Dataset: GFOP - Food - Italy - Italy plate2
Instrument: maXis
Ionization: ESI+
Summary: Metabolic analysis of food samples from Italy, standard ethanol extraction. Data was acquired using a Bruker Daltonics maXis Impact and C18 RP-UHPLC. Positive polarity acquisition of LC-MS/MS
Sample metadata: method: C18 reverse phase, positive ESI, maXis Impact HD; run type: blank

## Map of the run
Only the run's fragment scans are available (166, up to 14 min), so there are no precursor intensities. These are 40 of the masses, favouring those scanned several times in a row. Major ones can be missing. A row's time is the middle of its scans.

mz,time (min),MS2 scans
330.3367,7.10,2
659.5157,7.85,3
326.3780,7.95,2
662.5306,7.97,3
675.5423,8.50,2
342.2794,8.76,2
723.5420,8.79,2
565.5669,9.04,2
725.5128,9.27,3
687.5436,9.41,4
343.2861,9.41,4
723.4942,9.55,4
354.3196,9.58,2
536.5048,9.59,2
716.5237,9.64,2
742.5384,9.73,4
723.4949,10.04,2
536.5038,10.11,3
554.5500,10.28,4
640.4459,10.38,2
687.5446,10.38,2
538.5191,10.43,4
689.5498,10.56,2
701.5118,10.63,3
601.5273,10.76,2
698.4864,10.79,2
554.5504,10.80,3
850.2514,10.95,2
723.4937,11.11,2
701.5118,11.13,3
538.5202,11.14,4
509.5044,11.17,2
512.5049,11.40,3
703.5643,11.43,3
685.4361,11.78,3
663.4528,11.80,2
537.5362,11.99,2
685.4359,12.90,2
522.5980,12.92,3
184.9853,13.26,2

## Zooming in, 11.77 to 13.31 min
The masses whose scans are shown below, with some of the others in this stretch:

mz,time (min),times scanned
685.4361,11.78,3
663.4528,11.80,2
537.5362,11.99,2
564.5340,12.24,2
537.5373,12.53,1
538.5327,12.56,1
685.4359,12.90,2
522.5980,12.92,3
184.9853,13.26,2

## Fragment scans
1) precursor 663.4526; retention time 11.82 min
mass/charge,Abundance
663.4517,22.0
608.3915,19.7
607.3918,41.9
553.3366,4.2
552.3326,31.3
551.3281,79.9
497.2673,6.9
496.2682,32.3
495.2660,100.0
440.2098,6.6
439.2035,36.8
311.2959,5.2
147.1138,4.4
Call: Neutral formula C42H63O4P ([M+H]+); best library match Tris(2,4-di-tert-butylphenyl)phosphate, SMILES CC(C)(C)c1ccc(OP(=O)(Oc2ccc(C(C)(C)C)cc2C(C)(C)C)Oc2ccc(C(C)(C)C)cc2C(C)(C)C)c(C(C)(C)C)c1. Belongs to Organic acids and derivatives > Organic phosphoric acids and derivatives.
Annotated peaks:
  439.2035 = C26H32O4P+
  495.2660 = C30H40O4P+
  551.3281 = C34H48O4P+
  607.3918 = C38H56O4P+
  663.4517 = precursor

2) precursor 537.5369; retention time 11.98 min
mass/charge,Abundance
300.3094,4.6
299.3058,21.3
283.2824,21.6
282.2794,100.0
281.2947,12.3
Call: [M+H]+ of C34H68N2O2; a weak lead is N-[2-(hexadecanoylamino)ethyl]hexadecanamide, CCCCCCCCCCCCCCCC(=O)NCCNC(=O)CCCCCCCCCCCCCCC or something close to it. Likely class: Fatty Acyls.
Annotated peaks:
  281.2947 = C18H37N2+
  282.2794 = C18H36NO+
  299.3058 = C18H39N2O+

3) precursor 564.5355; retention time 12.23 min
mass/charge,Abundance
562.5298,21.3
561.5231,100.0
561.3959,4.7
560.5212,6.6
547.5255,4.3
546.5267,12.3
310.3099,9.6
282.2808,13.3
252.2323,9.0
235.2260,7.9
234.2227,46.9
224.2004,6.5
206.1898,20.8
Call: Best ion formula, uncertain: C36H70NO3+. Much of the strong signal is not assigned to this ion.

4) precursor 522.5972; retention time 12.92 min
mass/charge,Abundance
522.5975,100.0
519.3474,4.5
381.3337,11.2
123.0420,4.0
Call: Ion formula C36H76N+; adduct and structure open.

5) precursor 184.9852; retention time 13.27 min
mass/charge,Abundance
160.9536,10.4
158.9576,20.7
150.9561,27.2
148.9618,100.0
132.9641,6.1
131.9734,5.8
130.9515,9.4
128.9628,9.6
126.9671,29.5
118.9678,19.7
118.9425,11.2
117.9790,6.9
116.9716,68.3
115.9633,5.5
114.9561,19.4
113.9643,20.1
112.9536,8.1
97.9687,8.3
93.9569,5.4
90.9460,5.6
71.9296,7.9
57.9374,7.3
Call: Reads as inorganic or metal-containing ion.

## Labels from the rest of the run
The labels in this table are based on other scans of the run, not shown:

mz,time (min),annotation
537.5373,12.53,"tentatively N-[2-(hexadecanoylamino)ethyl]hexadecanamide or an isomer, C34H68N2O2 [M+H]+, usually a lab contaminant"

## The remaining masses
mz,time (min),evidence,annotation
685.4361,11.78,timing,"probably [M+Na]+ of the molecule that gives 663.4528 (putatively Tris(2,4-di-tert-butylphenyl)phosphate), usually a lab contaminant"
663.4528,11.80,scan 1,"putatively Tris(2,4-di-tert-butylphenyl)phosphate, C42H63O4P [M+H]+, usually a lab contaminant"
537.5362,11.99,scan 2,"tentatively N-[2-(hexadecanoylamino)ethyl]hexadecanamide or an isomer, C34H68N2O2 [M+H]+, usually a lab contaminant"
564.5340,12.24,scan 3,tentatively C36H70NO3+ (the spectrum may be mixed)
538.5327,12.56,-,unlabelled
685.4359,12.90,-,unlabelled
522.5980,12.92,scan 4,probably C36H76N+
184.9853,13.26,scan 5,probably an inorganic or metal-containing ion

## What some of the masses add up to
- At 11.80 min, 2 masses probably come from one molecule, putatively Tris(2,4-di-tert-butylphenyl)phosphate (C42H63O4P), usually a lab contaminant: 663.4528 [M+H]+ and 685.4361 [M+Na]+.